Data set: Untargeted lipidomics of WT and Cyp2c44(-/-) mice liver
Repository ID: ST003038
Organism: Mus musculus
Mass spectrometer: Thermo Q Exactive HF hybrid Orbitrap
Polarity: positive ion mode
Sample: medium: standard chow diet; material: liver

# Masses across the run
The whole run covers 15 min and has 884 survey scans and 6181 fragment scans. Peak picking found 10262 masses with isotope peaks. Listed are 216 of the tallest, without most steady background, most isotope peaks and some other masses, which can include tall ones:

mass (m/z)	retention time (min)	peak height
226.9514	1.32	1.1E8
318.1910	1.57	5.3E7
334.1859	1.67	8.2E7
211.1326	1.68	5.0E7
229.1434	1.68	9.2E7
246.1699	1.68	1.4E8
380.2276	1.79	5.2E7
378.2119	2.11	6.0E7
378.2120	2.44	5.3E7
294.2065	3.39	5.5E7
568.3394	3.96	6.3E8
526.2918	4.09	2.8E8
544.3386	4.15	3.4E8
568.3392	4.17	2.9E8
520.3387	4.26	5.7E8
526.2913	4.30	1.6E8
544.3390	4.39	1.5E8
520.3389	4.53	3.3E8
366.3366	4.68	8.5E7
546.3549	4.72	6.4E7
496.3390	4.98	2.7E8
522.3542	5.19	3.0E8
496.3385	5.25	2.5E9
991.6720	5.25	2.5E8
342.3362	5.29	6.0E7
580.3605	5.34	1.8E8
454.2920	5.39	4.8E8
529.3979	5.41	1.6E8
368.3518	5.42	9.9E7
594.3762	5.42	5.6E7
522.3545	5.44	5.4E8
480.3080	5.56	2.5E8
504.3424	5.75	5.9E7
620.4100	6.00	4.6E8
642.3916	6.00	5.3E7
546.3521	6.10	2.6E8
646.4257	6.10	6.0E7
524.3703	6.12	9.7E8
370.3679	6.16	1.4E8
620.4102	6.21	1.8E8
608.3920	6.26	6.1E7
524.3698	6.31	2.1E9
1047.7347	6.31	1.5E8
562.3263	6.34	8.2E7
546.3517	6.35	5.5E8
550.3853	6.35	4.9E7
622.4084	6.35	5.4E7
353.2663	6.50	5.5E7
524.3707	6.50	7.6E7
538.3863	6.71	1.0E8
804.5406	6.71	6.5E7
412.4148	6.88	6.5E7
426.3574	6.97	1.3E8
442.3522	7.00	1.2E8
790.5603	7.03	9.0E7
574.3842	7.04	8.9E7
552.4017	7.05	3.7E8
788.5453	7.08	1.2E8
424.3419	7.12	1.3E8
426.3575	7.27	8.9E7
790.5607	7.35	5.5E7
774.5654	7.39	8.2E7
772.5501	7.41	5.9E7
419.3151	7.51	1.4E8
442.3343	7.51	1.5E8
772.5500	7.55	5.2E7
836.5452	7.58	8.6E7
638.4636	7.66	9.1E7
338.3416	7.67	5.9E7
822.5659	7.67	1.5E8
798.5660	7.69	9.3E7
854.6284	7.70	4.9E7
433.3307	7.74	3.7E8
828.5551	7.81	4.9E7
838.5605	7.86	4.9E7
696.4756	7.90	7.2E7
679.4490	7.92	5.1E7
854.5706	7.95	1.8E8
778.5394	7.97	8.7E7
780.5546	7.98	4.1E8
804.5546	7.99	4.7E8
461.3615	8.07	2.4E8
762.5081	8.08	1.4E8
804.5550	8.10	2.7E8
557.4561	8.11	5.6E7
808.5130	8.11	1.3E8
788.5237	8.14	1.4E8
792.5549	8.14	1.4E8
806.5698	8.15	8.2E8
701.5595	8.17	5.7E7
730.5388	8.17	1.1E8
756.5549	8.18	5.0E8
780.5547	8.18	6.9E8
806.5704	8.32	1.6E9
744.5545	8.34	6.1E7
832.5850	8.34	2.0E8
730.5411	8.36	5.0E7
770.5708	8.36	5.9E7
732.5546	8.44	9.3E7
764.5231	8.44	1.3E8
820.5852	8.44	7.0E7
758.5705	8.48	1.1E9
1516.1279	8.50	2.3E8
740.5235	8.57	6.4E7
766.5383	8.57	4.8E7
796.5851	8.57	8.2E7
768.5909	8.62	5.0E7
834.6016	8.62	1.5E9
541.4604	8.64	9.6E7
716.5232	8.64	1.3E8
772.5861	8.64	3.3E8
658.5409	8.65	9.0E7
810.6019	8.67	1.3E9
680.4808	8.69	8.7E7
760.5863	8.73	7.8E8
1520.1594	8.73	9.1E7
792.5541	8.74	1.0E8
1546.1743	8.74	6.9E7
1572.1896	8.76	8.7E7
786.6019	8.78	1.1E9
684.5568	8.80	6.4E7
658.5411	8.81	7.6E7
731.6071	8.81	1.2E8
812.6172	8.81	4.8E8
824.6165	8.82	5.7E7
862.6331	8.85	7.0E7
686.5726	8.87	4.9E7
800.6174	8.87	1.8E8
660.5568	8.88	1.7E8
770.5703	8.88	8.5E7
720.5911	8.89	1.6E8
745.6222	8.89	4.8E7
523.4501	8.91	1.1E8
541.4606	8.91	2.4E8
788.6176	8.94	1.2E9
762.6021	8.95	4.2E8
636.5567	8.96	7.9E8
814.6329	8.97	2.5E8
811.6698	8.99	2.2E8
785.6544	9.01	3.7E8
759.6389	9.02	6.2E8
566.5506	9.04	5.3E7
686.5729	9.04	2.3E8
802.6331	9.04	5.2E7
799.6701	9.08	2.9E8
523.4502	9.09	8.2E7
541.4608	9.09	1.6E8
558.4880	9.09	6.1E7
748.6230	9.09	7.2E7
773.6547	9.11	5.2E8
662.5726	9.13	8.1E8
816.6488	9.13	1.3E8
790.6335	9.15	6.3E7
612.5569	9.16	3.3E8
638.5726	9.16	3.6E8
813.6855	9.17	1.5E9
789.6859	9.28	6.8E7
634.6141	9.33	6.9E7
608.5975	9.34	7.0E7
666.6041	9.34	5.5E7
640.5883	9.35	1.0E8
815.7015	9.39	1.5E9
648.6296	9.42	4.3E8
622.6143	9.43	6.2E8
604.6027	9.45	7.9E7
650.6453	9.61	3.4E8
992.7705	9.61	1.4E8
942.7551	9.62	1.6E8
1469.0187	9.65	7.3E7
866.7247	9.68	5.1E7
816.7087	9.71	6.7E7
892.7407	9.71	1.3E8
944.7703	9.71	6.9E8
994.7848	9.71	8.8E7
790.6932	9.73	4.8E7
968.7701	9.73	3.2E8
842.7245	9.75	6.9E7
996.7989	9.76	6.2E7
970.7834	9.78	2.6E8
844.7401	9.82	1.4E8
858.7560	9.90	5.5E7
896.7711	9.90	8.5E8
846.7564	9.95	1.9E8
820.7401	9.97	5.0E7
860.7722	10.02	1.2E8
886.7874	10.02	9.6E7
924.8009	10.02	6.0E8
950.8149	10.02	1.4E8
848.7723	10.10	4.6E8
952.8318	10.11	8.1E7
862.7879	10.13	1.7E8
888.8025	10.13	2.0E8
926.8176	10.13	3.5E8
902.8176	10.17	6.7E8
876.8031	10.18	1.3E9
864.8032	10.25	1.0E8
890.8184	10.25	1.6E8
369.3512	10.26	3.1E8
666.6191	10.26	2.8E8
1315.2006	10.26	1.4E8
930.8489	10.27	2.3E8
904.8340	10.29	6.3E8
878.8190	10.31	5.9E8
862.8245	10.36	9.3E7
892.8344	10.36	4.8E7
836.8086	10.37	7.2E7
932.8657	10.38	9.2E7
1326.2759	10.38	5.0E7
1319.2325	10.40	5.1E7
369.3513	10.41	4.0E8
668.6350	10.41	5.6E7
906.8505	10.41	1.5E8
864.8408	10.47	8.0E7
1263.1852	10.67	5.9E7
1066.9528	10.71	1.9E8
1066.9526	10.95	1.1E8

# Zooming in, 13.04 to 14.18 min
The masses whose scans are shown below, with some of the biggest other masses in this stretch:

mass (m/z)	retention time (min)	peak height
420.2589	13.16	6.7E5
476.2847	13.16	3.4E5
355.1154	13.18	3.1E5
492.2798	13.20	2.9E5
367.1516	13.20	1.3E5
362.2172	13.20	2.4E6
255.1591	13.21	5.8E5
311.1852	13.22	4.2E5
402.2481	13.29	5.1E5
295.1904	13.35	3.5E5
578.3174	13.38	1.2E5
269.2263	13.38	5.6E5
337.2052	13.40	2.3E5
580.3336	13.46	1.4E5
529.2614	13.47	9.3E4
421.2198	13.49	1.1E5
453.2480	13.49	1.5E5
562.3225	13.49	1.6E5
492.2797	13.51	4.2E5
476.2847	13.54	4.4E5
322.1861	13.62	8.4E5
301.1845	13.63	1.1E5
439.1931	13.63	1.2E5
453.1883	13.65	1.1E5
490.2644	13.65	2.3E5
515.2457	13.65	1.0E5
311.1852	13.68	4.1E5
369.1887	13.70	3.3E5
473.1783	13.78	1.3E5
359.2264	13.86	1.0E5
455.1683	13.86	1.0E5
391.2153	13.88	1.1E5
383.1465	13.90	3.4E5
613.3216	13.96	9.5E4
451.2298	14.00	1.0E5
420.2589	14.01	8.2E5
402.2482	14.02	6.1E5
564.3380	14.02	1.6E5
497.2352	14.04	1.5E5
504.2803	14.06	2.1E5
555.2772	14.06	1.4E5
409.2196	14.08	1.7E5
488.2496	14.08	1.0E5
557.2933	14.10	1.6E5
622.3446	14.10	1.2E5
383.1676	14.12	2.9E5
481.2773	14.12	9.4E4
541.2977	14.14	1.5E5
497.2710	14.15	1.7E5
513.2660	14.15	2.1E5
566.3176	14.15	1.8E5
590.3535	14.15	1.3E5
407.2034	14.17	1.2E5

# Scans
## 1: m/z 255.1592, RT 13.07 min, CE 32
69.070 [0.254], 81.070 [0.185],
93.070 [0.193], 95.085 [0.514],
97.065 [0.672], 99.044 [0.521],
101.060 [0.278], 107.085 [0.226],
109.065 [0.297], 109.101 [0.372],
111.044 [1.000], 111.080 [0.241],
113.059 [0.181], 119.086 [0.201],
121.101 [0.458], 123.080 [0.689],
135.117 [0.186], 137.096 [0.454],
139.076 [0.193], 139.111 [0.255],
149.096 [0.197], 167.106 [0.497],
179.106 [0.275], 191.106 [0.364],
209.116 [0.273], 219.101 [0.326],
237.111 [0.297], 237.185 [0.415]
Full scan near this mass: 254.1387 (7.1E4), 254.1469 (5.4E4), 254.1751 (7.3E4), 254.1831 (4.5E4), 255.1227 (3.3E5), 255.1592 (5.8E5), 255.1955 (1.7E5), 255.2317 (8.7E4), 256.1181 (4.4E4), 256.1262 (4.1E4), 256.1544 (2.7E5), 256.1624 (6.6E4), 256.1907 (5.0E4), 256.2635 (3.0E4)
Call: Ion C14H23O4+, likely [M+H]+ of C14H22O4; structure open. (p = 0.77) The spectrum may be mixed.
Peak assignments:
  m/z 69.070 C5H9+ (loss of C9H14O4)
  m/z 81.070 C6H9+ (loss of C8H14O4)
  m/z 93.070 C7H9+ (loss of C7H14O4)
  m/z 95.085 C7H11+ (loss of C7H12O4)
  m/z 97.065 C6H9O+ (loss of C8H14O3)
  m/z 99.044 C5H7O2+ (loss of C9H16O2)
  m/z 101.060 C5H9O2+ (loss of C9H14O2)
  m/z 107.085 C8H11+ (loss of C6H12O4)
  m/z 109.065 C7H9O+ (loss of C7H14O3)
  m/z 109.101 C8H13+ (loss of C6H10O4)
  m/z 111.044 C6H7O2+ (loss of C8H16O2)
  m/z 111.080 C7H11O+ (loss of C7H12O3)
  m/z 113.059 C6H9O2+ (loss of C8H14O2)
  m/z 119.086 C9H11+ (loss of C5H12O4)
  m/z 135.117 C10H15+ (loss of C4H8O4)
  m/z 137.096 C9H13O+ (loss of C5H10O3)
  m/z 139.076 C8H11O2+ (loss of C6H12O2)
  m/z 139.111 C9H15O+ (loss of C5H8O3)
  m/z 149.096 C10H13O+ (loss of C4H10O3)
  m/z 167.106 C10H15O2+ (loss of C4H8O2)
  m/z 179.106 C11H15O2+ (loss of C3H8O2)
  m/z 191.106 C12H15O2+
  m/z 209.116 C12H17O3+ (loss of C2H6O)

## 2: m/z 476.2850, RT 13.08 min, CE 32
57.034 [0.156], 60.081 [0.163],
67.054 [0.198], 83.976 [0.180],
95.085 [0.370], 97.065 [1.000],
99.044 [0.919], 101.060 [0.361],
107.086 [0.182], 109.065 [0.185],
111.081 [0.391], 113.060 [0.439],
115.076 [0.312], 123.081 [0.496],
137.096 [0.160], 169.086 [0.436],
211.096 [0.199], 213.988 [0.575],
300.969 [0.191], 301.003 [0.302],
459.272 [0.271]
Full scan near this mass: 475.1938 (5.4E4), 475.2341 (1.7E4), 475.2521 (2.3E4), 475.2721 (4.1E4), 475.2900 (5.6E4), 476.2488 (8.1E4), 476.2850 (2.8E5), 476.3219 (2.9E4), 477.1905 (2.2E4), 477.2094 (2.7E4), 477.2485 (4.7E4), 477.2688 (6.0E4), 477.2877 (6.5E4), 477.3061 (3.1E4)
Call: Small ions: 137.096 C9H13O+, 115.076 C6H11O2+, 113.060 C6H9O2+, 111.081 C7H11O+, 109.065 C7H9O+, 107.086 C8H11+, 95.085 C7H11+, 67.054 C5H7+, 60.081 C3H10N+, 57.034 C3H5O+.

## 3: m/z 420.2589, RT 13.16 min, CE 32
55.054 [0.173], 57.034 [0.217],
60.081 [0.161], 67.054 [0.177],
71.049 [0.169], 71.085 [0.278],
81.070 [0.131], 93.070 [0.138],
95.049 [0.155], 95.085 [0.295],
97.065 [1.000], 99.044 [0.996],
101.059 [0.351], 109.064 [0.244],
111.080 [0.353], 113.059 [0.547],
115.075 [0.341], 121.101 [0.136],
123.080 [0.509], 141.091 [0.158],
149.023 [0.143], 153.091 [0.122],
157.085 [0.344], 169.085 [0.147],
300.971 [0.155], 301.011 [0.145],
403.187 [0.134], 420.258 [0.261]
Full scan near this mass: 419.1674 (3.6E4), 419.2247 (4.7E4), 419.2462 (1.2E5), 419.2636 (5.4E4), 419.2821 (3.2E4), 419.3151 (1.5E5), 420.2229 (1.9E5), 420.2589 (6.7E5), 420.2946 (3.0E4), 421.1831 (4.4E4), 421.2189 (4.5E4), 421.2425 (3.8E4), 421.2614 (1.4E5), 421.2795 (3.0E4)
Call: Ion C20H38NO8+, likely [M+NH4]+ of C20H34O8; structure open. (p = 0.82).
Peak assignments:
  m/z 55.054 C4H7+
  m/z 57.034 C3H5O+
  m/z 67.054 C5H7+
  m/z 71.049 C4H7O+
  m/z 71.085 C5H11+
  m/z 81.070 C6H9+
  m/z 93.070 C7H9+
  m/z 95.049 C6H7O+
  m/z 95.085 C7H11+
  m/z 97.065 C6H9O+
  m/z 99.044 C5H7O2+
  m/z 101.059 C5H9O2+
  m/z 109.064 C7H9O+
  m/z 111.080 C7H11O+
  m/z 113.059 C6H9O2+
  m/z 115.075 C6H11O2+
  m/z 141.091 C8H13O2+
  m/z 149.023 C8H5O3+
  m/z 153.091 C9H13O2+
  m/z 157.085 C8H13O3+
  m/z 169.085 C9H13O3+
  m/z 420.258 precursor

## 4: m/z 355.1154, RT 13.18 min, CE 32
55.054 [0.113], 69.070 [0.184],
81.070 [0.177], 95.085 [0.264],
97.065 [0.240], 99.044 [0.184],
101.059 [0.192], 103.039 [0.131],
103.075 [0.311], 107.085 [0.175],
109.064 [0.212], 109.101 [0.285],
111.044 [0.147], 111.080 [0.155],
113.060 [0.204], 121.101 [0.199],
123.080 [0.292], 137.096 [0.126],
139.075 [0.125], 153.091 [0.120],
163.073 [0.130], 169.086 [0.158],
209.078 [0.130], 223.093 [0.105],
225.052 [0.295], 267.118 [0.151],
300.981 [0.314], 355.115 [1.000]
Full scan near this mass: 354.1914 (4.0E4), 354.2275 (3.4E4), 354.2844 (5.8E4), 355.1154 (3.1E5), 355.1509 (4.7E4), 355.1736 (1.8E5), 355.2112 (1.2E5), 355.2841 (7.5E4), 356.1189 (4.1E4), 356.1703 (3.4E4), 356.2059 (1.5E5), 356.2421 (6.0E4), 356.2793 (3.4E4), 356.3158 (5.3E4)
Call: Ion C15H24KO7+, likely [M+K]+ of C15H24O7; structure open. Another ion of the same compound would help confirm this. (p = 0.83) The spectrum may be mixed.
Peak assignments:
  m/z 55.054 C4H7+
  m/z 69.070 C5H9+
  m/z 81.070 C6H9+
  m/z 95.085 C7H11+
  m/z 97.065 C6H9O+
  m/z 99.044 C5H7O2+
  m/z 101.059 C5H9O2+
  m/z 103.039 C4H7O3+
  m/z 103.075 C5H11O2+
  m/z 107.085 C8H11+
  m/z 109.064 C7H9O+
  m/z 109.101 C8H13+
  m/z 111.044 C6H7O2+
  m/z 111.080 C7H11O+
  m/z 113.060 C6H9O2+
  m/z 137.096 C9H13O+
  m/z 139.075 C8H11O2+
  m/z 153.091 C9H13O2+
  m/z 169.086 C9H13O3+ (loss of C6H11KO4)
  m/z 225.052 C9H14KO4+ (loss of C6H10O3)
  m/z 355.115 precursor

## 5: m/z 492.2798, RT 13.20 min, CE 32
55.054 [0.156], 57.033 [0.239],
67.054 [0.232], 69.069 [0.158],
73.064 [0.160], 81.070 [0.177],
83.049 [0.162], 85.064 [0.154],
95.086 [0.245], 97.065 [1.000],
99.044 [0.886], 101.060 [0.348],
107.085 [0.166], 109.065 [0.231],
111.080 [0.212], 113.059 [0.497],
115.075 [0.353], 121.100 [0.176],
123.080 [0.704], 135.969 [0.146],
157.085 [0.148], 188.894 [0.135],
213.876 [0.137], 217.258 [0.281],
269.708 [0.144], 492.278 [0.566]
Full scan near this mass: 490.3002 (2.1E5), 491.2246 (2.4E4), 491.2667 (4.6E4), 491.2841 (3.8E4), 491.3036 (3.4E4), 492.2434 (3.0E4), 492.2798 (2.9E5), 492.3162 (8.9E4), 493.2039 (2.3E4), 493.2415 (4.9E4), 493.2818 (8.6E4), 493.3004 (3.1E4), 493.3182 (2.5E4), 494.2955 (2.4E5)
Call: Tentative composition C23H42NO10+. This scan alone may not settle the call. (p = 0.86).
Peak assignments:
  m/z 55.054 C4H7+
  m/z 57.033 C3H5O+
  m/z 67.054 C5H7+
  m/z 69.069 C5H9+
  m/z 73.064 C4H9O+
  m/z 81.070 C6H9+
  m/z 83.049 C5H7O+
  m/z 85.064 C5H9O+
  m/z 95.086 C7H11+
  m/z 97.065 C6H9O+
  m/z 99.044 C5H7O2+
  m/z 101.060 C5H9O2+
  m/z 107.085 C8H11+
  m/z 109.065 C7H9O+
  m/z 111.080 C7H11O+
  m/z 113.059 C6H9O2+
  m/z 115.075 C6H11O2+
  m/z 157.085 C8H13O3+
  m/z 492.278 precursor

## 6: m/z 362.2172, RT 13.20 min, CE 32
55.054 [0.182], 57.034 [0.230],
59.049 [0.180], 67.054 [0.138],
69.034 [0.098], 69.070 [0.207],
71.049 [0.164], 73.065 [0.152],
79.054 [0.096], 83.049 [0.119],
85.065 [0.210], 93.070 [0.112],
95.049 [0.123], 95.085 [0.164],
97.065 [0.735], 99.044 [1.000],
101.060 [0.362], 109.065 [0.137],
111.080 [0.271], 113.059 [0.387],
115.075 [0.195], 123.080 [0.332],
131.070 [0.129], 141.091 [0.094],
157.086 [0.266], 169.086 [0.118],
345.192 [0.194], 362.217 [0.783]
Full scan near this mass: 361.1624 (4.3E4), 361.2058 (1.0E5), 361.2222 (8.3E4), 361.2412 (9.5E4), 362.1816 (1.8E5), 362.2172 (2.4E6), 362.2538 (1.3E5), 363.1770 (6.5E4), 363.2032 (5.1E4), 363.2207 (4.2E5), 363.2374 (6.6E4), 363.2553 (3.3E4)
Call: Ion C17H32NO7+, likely [M+NH4]+ of C17H28O7; structure open. This scan alone may not settle the call. (p = 0.75).
Peak assignments:
  m/z 55.054 C4H7+
  m/z 57.034 C3H5O+
  m/z 59.049 C3H7O+
  m/z 67.054 C5H7+
  m/z 69.034 C4H5O+
  m/z 69.070 C5H9+
  m/z 71.049 C4H7O+
  m/z 73.065 C4H9O+
  m/z 79.054 C6H7+
  m/z 83.049 C5H7O+
  m/z 85.065 C5H9O+
  m/z 93.070 C7H9+
  m/z 95.049 C6H7O+
  m/z 95.085 C7H11+
  m/z 97.065 C6H9O+
  m/z 99.044 C5H7O2+
  m/z 101.060 C5H9O2+
  m/z 109.065 C7H9O+
  m/z 111.080 C7H11O+
  m/z 113.059 C6H9O2+
  m/z 115.075 C6H11O2+
  m/z 131.070 C6H11O3+
  m/z 141.091 C8H13O2+
  m/z 157.086 C8H13O3+
  m/z 169.086 C9H13O3+ (loss of C8H19NO4)
  m/z 345.192 C17H29O7+ (loss of NH3)
  m/z 362.217 precursor

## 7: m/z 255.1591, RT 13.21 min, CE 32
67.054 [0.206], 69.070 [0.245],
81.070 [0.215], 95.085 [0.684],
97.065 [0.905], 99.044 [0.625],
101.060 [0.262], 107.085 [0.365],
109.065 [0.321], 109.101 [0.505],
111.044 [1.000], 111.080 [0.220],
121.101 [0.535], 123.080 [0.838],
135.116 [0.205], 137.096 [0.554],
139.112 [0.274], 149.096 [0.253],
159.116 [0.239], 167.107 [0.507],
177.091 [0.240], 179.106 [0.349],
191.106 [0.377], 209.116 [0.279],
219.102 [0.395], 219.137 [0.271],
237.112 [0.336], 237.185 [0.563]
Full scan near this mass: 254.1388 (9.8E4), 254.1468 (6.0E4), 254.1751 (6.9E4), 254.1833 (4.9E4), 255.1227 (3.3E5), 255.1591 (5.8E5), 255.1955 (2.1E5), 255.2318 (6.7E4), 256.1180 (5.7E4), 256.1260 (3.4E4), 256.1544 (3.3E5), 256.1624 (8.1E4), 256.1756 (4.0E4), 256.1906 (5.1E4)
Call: Ion C14H23O4+, likely [M+H]+ of C14H22O4; structure open. (p = 0.77) The spectrum may be mixed.
Peak assignments:
  m/z 67.054 C5H7+ (loss of C9H16O4)
  m/z 69.070 C5H9+ (loss of C9H14O4)
  m/z 81.070 C6H9+ (loss of C8H14O4)
  m/z 95.085 C7H11+ (loss of C7H12O4)
  m/z 97.065 C6H9O+ (loss of C8H14O3)
  m/z 99.044 C5H7O2+ (loss of C9H16O2)
  m/z 101.060 C5H9O2+ (loss of C9H14O2)
  m/z 107.085 C8H11+ (loss of C6H12O4)
  m/z 109.065 C7H9O+ (loss of C7H14O3)
  m/z 109.101 C8H13+ (loss of C6H10O4)
  m/z 111.044 C6H7O2+ (loss of C8H16O2)
  m/z 111.080 C7H11O+ (loss of C7H12O3)
  m/z 135.116 C10H15+ (loss of C4H8O4)
  m/z 137.096 C9H13O+ (loss of C5H10O3)
  m/z 139.112 C9H15O+ (loss of C5H8O3)
  m/z 149.096 C10H13O+ (loss of C4H10O3)
  m/z 159.116 C12H15+
  m/z 167.107 C10H15O2+ (loss of C4H8O2)
  m/z 177.091 C11H13O2+
  m/z 179.106 C11H15O2+ (loss of C3H8O2)
  m/z 191.106 C12H15O2+
  m/z 209.116 C12H17O3+ (loss of C2H6O)
  m/z 219.137 C14H19O2+ (loss of 2 H2O)

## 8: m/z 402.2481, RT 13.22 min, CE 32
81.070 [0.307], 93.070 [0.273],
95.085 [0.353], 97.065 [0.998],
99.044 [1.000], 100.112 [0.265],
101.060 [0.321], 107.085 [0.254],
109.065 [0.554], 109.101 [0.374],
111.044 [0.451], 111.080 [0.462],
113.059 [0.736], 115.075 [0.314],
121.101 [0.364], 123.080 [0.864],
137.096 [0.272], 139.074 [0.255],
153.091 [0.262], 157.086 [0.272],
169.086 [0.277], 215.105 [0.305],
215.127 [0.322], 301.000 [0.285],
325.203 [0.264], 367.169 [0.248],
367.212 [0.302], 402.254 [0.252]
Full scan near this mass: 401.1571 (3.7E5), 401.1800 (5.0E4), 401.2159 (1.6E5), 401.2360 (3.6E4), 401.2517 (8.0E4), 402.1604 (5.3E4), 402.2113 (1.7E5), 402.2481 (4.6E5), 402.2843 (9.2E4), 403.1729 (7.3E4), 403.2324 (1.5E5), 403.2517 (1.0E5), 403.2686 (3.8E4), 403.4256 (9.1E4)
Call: Tentative composition C20H36NO7+. (p = 0.68).
Peak assignments:
  m/z 81.070 C6H9+
  m/z 93.070 C7H9+
  m/z 95.085 C7H11+
  m/z 97.065 C6H9O+
  m/z 99.044 C5H7O2+
  m/z 101.060 C5H9O2+
  m/z 107.085 C8H11+
  m/z 109.065 C7H9O+
  m/z 109.101 C8H13+
  m/z 111.044 C6H7O2+
  m/z 111.080 C7H11O+
  m/z 113.059 C6H9O2+
  m/z 115.075 C6H11O2+
  m/z 137.096 C9H13O+
  m/z 139.074 C8H11O2+
  m/z 153.091 C9H13O2+
  m/z 157.086 C8H13O3+
  m/z 169.086 C9H13O3+
  m/z 215.127 C11H19O4+ (loss of C9H17NO3)
  m/z 367.212 C20H31O6+ (loss of H2O + NH3)

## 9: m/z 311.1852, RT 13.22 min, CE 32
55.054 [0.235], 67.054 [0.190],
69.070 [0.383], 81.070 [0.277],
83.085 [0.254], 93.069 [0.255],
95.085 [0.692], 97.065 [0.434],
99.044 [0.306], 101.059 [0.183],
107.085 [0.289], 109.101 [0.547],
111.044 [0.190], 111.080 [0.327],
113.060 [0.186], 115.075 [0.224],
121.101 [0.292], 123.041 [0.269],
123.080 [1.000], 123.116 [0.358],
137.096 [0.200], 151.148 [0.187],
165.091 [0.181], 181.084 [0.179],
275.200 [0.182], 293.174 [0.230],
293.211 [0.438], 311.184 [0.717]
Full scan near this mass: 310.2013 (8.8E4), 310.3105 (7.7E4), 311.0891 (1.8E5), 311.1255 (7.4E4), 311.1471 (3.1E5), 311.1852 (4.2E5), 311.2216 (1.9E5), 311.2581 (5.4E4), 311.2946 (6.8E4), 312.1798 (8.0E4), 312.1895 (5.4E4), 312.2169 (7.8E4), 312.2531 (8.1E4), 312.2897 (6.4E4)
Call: Tentative composition C17H27O5+. This scan alone may not settle the call. (p = 0.78) The spectrum may be mixed.
Peak assignments:
  m/z 55.054 C4H7+
  m/z 67.054 C5H7+
  m/z 69.070 C5H9+
  m/z 81.070 C6H9+
  m/z 83.085 C6H11+
  m/z 93.069 C7H9+
  m/z 95.085 C7H11+
  m/z 97.065 C6H9O+
  m/z 99.044 C5H7O2+
  m/z 101.059 C5H9O2+
  m/z 107.085 C8H11+
  m/z 109.101 C8H13+
  m/z 111.044 C6H7O2+
  m/z 111.080 C7H11O+
  m/z 113.060 C6H9O2+ (loss of C11H18O3)
  m/z 115.075 C6H11O2+ (loss of C11H16O3)
  m/z 137.096 C9H13O+ (loss of C8H14O4)
  m/z 151.148 C11H19+ (loss of C6H8O5)
  m/z 165.091 C10H13O2+ (loss of C7H14O3)
  m/z 293.174 C17H25O4+ (loss of H2O)
  m/z 311.184 precursor

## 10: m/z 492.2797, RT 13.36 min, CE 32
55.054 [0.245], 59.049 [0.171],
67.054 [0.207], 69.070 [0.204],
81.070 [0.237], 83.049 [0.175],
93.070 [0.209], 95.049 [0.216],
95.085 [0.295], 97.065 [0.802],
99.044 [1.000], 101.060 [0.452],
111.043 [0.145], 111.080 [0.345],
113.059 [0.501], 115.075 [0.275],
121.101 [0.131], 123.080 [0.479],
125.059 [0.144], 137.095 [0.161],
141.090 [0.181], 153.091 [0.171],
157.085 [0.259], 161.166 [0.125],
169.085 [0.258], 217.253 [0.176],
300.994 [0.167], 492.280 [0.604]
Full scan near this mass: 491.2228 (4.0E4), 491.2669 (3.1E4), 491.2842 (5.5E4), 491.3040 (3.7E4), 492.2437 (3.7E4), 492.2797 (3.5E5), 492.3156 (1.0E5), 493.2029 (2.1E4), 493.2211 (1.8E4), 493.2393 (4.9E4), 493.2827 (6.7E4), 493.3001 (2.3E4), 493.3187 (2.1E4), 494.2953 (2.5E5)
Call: Tentative composition C23H42NO10+. This scan alone may not settle the call. (p = 0.89).
Peak assignments:
  m/z 55.054 C4H7+
  m/z 59.049 C3H7O+
  m/z 67.054 C5H7+
  m/z 69.070 C5H9+
  m/z 81.070 C6H9+
  m/z 83.049 C5H7O+
  m/z 93.070 C7H9+
  m/z 95.049 C6H7O+
  m/z 95.085 C7H11+
  m/z 97.065 C6H9O+
  m/z 99.044 C5H7O2+
  m/z 101.060 C5H9O2+
  m/z 111.043 C6H7O2+
  m/z 111.080 C7H11O+
  m/z 113.059 C6H9O2+
  m/z 115.075 C6H11O2+
  m/z 125.059 C7H9O2+
  m/z 137.095 C9H13O+
  m/z 141.090 C8H13O2+
  m/z 153.091 C9H13O2+
  m/z 157.085 C8H13O3+
  m/z 169.085 C9H13O3+
  m/z 492.280 precursor

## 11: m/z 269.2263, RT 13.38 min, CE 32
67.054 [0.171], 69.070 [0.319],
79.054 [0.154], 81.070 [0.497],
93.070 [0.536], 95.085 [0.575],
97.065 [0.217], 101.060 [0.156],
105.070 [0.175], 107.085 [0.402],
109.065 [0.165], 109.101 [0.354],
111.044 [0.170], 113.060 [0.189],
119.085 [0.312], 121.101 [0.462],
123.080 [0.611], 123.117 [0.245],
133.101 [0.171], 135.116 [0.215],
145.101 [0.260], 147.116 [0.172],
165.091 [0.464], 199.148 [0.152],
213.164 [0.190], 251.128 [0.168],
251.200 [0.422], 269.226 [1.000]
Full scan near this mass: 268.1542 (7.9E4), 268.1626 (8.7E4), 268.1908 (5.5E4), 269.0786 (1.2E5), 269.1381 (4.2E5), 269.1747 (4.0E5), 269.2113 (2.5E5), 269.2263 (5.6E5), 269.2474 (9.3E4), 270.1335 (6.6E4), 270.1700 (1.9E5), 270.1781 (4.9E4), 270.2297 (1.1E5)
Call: Tentative composition C20H29+. (p = 0.66) The spectrum may be mixed.
Candidates for C20H28 [M+H]+, with the chance of each:
  Anhydrovitamin A, C=CC(C)=CC=CC(C)=CC=C1C(C)=CCCC1(C)C: 10%
  none of these: 90%
Peak assignments:
  m/z 67.054 C5H7+
  m/z 69.070 C5H9+
  m/z 79.054 C6H7+ (loss of C14H22)
  m/z 81.070 C6H9+ (loss of C14H20)
  m/z 93.070 C7H9+ (loss of C13H20)
  m/z 95.085 C7H11+ (loss of C13H18)
  m/z 105.070 C8H9+ (loss of C12H20)
  m/z 107.085 C8H11+ (loss of C12H18)
  m/z 109.101 C8H13+ (loss of C12H16)
  m/z 119.085 C9H11+ (loss of C11H18)
  m/z 133.101 C10H13+ (loss of C10H16)
  m/z 135.116 C10H15+ (loss of C10H14)
  m/z 145.101 C11H13+ (loss of C9H16)
  m/z 147.116 C11H15+ (loss of C9H14)
  m/z 199.148 C15H19+ (loss of C5H10)
  m/z 213.164 C16H21+ (loss of C4H8)
  m/z 269.226 precursor

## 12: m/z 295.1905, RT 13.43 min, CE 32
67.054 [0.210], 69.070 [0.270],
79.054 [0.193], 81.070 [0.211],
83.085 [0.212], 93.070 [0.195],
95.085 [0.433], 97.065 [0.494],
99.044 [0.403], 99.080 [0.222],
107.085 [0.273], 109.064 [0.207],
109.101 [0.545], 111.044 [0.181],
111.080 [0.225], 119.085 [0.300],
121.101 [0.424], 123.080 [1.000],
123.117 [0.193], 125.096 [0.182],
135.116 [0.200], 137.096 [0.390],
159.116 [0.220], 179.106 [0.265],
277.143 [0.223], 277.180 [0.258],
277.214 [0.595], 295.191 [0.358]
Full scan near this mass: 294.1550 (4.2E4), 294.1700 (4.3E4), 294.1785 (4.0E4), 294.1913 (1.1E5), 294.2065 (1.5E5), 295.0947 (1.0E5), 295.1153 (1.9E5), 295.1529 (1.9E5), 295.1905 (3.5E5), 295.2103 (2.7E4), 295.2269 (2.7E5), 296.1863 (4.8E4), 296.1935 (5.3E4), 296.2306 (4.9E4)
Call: Composition C17H27O4+; not identified further. (p = 0.99).
Peak assignments:
  m/z 67.054 C5H7+
  m/z 69.070 C5H9+
  m/z 79.054 C6H7+
  m/z 81.070 C6H9+
  m/z 83.085 C6H11+
  m/z 93.070 C7H9+
  m/z 95.085 C7H11+
  m/z 97.065 C6H9O+ (loss of C11H18O3)
  m/z 99.044 C5H7O2+ (loss of C12H20O2)
  m/z 99.080 C6H11O+ (loss of C11H16O3)
  m/z 107.085 C8H11+ (loss of C9H16O4)
  m/z 109.064 C7H9O+ (loss of C10H18O3)
  m/z 109.101 C8H13+ (loss of C9H14O4)
  m/z 111.044 C6H7O2+ (loss of C11H20O2)
  m/z 111.080 C7H11O+ (loss of C10H16O3)
  m/z 119.085 C9H11+ (loss of C8H16O4)
  m/z 125.096 C8H13O+ (loss of C9H14O3)
  m/z 135.116 C10H15+ (loss of C7H12O4)
  m/z 137.096 C9H13O+ (loss of C8H14O3)
  m/z 159.116 C12H15+ (loss of C5H12O4)
  m/z 179.106 C11H15O2+ (loss of C6H12O2)
  m/z 277.180 C17H25O3+ (loss of H2O)
  m/z 295.191 precursor

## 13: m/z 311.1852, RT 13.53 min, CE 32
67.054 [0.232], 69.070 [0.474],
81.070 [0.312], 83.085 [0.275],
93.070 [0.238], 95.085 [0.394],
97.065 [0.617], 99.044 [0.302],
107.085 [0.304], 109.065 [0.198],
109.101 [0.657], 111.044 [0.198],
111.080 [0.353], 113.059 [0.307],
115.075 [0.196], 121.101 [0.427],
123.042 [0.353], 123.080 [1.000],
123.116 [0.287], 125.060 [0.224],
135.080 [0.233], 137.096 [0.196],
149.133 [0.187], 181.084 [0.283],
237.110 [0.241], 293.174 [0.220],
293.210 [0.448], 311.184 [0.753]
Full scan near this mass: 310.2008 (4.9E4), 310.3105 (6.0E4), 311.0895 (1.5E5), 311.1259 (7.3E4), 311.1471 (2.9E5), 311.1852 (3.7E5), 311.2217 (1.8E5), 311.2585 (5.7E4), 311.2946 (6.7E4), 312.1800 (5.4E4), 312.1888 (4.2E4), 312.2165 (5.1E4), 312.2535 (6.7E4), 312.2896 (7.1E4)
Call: Tentative composition C15H28NaO5+. (p = 0.50) The spectrum may be mixed.
Peak assignments:
  m/z 67.054 C5H7+
  m/z 69.070 C5H9+
  m/z 81.070 C6H9+
  m/z 83.085 C6H11+
  m/z 93.070 C7H9+
  m/z 95.085 C7H11+
  m/z 97.065 C6H9O+
  m/z 99.044 C5H7O2+
  m/z 107.085 C8H11+
  m/z 109.065 C7H9O+
  m/z 109.101 C8H13+
  m/z 111.044 C6H7O2+
  m/z 111.080 C7H11O+
  m/z 113.059 C6H9O2+ (loss of C9H19NaO3)
  m/z 115.075 C6H11O2+ (loss of C9H17NaO3)
  m/z 123.042 C5H8NaO2+ (loss of C10H20O3)
  m/z 125.060 C7H9O2+
  m/z 135.080 C9H11O+
  m/z 137.096 C9H13O+
  m/z 149.133 C11H17+
  m/z 181.084 C8H14NaO3+ (loss of C7H14O2)
  m/z 237.110 C11H18NaO4+ (loss of C4H10O)
  m/z 311.184 precursor

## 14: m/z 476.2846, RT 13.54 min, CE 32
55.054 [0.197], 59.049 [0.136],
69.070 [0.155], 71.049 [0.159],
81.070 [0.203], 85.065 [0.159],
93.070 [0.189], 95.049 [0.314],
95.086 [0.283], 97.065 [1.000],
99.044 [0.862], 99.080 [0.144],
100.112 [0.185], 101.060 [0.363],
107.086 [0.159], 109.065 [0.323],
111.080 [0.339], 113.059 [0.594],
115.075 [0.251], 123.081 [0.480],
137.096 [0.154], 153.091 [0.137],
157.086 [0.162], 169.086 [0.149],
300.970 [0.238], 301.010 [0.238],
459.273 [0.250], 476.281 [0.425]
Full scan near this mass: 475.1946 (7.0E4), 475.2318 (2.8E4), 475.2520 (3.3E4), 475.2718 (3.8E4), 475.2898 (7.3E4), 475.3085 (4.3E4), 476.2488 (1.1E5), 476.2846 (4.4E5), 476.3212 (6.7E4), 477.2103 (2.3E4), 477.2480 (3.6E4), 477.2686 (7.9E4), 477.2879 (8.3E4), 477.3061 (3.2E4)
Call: Tentative composition C23H42NO9+. (p = 0.55).
Peak assignments:
  m/z 55.054 C4H7+
  m/z 59.049 C3H7O+
  m/z 69.070 C5H9+
  m/z 71.049 C4H7O+
  m/z 81.070 C6H9+
  m/z 85.065 C5H9O+
  m/z 93.070 C7H9+
  m/z 95.049 C6H7O+
  m/z 95.086 C7H11+
  m/z 97.065 C6H9O+
  m/z 99.044 C5H7O2+
  m/z 99.080 C6H11O+
  m/z 101.060 C5H9O2+
  m/z 107.086 C8H11+
  m/z 109.065 C7H9O+
  m/z 111.080 C7H11O+
  m/z 113.059 C6H9O2+
  m/z 115.075 C6H11O2+
  m/z 137.096 C9H13O+
  m/z 153.091 C9H13O2+
  m/z 157.086 C8H13O3+
  m/z 169.086 C9H13O3+
  m/z 476.281 precursor

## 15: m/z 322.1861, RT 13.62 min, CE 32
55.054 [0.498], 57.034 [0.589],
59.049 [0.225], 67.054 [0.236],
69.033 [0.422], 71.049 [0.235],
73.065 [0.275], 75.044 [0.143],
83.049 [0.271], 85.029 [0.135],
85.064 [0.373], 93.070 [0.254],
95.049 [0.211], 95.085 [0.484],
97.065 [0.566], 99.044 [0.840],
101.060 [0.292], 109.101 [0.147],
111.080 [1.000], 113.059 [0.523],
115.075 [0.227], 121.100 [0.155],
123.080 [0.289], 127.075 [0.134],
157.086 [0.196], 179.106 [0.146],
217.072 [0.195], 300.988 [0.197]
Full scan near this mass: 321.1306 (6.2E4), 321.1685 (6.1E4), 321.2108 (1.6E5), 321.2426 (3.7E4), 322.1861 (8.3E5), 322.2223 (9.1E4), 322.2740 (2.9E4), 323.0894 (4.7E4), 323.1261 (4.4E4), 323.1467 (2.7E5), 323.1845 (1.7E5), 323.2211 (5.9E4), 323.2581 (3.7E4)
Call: Ion C14H28NO7+, likely [M+NH4]+ of C14H24O7; structure open. (p = 0.94).
Peak assignments:
  m/z 55.054 C4H7+
  m/z 57.034 C3H5O+
  m/z 59.049 C3H7O+
  m/z 67.054 C5H7+
  m/z 69.033 C4H5O+
  m/z 71.049 C4H7O+
  m/z 73.065 C4H9O+
  m/z 75.044 C3H7O2+
  m/z 83.049 C5H7O+
  m/z 85.029 C4H5O2+
  m/z 85.064 C5H9O+
  m/z 93.070 C7H9+
  m/z 95.049 C6H7O+
  m/z 95.085 C7H11+
  m/z 97.065 C6H9O+
  m/z 99.044 C5H7O2+
  m/z 101.060 C5H9O2+
  m/z 109.101 C8H13+
  m/z 111.080 C7H11O+
  m/z 113.059 C6H9O2+
  m/z 115.075 C6H11O2+
  m/z 127.075 C7H11O2+ (loss of C7H17NO5)
  m/z 157.086 C8H13O3+ (loss of C6H15NO4)
  m/z 179.106 C11H15O2+

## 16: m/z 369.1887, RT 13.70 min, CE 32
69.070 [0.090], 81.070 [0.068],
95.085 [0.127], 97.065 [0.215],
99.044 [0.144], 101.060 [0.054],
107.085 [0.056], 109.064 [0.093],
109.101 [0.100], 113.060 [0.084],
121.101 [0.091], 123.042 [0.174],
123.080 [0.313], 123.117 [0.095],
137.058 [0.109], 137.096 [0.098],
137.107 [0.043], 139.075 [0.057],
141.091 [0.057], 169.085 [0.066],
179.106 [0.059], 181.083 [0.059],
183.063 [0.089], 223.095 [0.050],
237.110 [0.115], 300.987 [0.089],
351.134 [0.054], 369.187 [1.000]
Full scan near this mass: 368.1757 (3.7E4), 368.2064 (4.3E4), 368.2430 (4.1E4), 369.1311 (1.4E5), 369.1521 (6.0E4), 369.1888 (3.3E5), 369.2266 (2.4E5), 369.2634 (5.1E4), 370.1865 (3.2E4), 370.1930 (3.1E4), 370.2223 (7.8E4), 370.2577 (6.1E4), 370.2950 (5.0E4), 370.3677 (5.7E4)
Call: Small ions: 141.091 C8H13O2+, 137.107 C8H13N2+, 109.101 C8H13+, 107.085 C8H11+, 101.060 C5H9O2+, 95.085 C7H11+, 81.070 C6H9+, 69.070 C5H9+. Ranked ion formulas (unconfirmed): C17H30NaO7+ 0.18. The spectrum may be mixed.

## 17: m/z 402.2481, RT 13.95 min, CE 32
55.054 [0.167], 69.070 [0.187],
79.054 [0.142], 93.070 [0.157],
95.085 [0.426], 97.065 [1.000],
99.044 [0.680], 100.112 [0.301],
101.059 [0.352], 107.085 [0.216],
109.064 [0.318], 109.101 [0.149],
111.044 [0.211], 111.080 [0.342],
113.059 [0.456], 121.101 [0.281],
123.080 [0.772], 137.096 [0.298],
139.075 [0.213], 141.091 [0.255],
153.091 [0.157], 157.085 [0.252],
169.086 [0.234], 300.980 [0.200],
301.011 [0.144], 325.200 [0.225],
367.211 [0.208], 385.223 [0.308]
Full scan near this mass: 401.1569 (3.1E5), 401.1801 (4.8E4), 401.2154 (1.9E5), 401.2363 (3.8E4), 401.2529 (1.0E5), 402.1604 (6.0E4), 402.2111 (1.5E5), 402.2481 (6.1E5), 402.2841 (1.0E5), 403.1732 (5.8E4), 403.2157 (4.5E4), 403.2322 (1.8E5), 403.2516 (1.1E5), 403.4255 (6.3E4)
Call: Tentative composition C20H36NO7+. (p = 0.80).
Peak assignments:
  m/z 55.054 C4H7+
  m/z 69.070 C5H9+
  m/z 79.054 C6H7+
  m/z 93.070 C7H9+
  m/z 95.085 C7H11+
  m/z 97.065 C6H9O+
  m/z 99.044 C5H7O2+
  m/z 101.059 C5H9O2+
  m/z 107.085 C8H11+
  m/z 109.064 C7H9O+
  m/z 109.101 C8H13+
  m/z 111.044 C6H7O2+
  m/z 111.080 C7H11O+
  m/z 113.059 C6H9O2+
  m/z 137.096 C9H13O+
  m/z 139.075 C8H11O2+
  m/z 141.091 C8H13O2+
  m/z 153.091 C9H13O2+
  m/z 157.085 C8H13O3+
  m/z 169.086 C9H13O3+
  m/z 325.200 C18H29O5+ (loss of C2H7NO2)
  m/z 367.211 C20H31O6+ (loss of H2O + NH3)
  m/z 385.223 C20H33O7+ (loss of NH3)

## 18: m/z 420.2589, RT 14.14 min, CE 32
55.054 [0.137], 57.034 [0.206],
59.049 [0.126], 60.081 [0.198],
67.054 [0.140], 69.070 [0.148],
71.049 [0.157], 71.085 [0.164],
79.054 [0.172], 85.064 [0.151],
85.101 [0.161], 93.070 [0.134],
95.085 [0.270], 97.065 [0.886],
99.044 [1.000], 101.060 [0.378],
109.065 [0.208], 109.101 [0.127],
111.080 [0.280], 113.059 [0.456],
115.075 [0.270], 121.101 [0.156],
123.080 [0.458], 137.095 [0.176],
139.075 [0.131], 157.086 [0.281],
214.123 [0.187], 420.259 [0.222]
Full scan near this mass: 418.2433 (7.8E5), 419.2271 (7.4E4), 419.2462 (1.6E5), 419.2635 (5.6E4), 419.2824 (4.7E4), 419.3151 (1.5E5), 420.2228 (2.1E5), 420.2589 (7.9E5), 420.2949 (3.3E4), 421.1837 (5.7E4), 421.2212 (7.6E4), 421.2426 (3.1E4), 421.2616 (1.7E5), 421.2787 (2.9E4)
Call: Ion C20H38NO8+, likely [M+NH4]+ of C20H34O8; structure open. (p = 0.83).
Peak assignments:
  m/z 55.054 C4H7+
  m/z 57.034 C3H5O+
  m/z 59.049 C3H7O+
  m/z 67.054 C5H7+
  m/z 69.070 C5H9+
  m/z 71.049 C4H7O+
  m/z 71.085 C5H11+
  m/z 79.054 C6H7+
  m/z 85.064 C5H9O+
  m/z 85.101 C6H13+
  m/z 93.070 C7H9+
  m/z 95.085 C7H11+
  m/z 97.065 C6H9O+
  m/z 99.044 C5H7O2+
  m/z 101.060 C5H9O2+
  m/z 109.065 C7H9O+
  m/z 109.101 C8H13+
  m/z 111.080 C7H11O+
  m/z 113.059 C6H9O2+
  m/z 115.075 C6H11O2+
  m/z 137.095 C9H13O+
  m/z 139.075 C8H11O2+
  m/z 157.086 C8H13O3+
  m/z 214.123 C14H16NO+
  m/z 420.259 precursor

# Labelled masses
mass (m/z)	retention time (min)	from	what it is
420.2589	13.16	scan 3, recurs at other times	probably C20H34O8 [M+NH4]+ (perhaps background, or a peak's tail)
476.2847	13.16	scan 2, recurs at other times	unknown (perhaps background, or a peak's tail)
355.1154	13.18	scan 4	probably C15H24O7 [M+K]+ (the spectrum may be mixed)
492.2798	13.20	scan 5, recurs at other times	tentatively C23H42NO10+ (perhaps background, or a peak's tail)
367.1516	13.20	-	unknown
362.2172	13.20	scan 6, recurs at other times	probably C17H28O7 [M+NH4]+ (perhaps background, or a peak's tail)
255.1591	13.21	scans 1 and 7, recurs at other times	probably C14H22O4 [M+H]+ (the spectrum may be mixed) (perhaps background, or a peak's tail)
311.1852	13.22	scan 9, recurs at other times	tentatively C17H27O5+ (the spectrum may be mixed) (perhaps background, or a peak's tail)
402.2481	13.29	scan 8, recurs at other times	tentatively C20H36NO7+ (perhaps background, or a peak's tail)
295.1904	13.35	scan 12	C17H27O4+
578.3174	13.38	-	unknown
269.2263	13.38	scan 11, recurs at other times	tentatively C20H29+ (the spectrum may be mixed) (perhaps background, or a peak's tail)
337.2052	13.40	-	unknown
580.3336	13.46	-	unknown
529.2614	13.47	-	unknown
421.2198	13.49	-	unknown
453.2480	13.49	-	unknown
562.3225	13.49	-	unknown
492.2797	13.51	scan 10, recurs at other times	tentatively C23H42NO10+ (perhaps background, or a peak's tail)
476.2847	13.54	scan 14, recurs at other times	tentatively C23H42NO9+ (perhaps background, or a peak's tail)
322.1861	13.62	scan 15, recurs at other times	probably C14H24O7 [M+NH4]+ (perhaps background, or a peak's tail)
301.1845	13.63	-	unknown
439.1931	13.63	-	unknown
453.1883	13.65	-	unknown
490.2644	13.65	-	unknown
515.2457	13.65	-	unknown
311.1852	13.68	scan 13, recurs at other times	tentatively C15H28NaO5+ (the spectrum may be mixed) (perhaps background, or a peak's tail)
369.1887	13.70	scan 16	unknown
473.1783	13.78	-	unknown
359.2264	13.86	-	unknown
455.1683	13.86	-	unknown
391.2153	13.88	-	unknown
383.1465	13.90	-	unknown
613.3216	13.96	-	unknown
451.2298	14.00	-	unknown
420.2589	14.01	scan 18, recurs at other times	probably C20H34O8 [M+NH4]+ (perhaps background, or a peak's tail)
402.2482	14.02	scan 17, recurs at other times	tentatively C20H36NO7+ (perhaps background, or a peak's tail)
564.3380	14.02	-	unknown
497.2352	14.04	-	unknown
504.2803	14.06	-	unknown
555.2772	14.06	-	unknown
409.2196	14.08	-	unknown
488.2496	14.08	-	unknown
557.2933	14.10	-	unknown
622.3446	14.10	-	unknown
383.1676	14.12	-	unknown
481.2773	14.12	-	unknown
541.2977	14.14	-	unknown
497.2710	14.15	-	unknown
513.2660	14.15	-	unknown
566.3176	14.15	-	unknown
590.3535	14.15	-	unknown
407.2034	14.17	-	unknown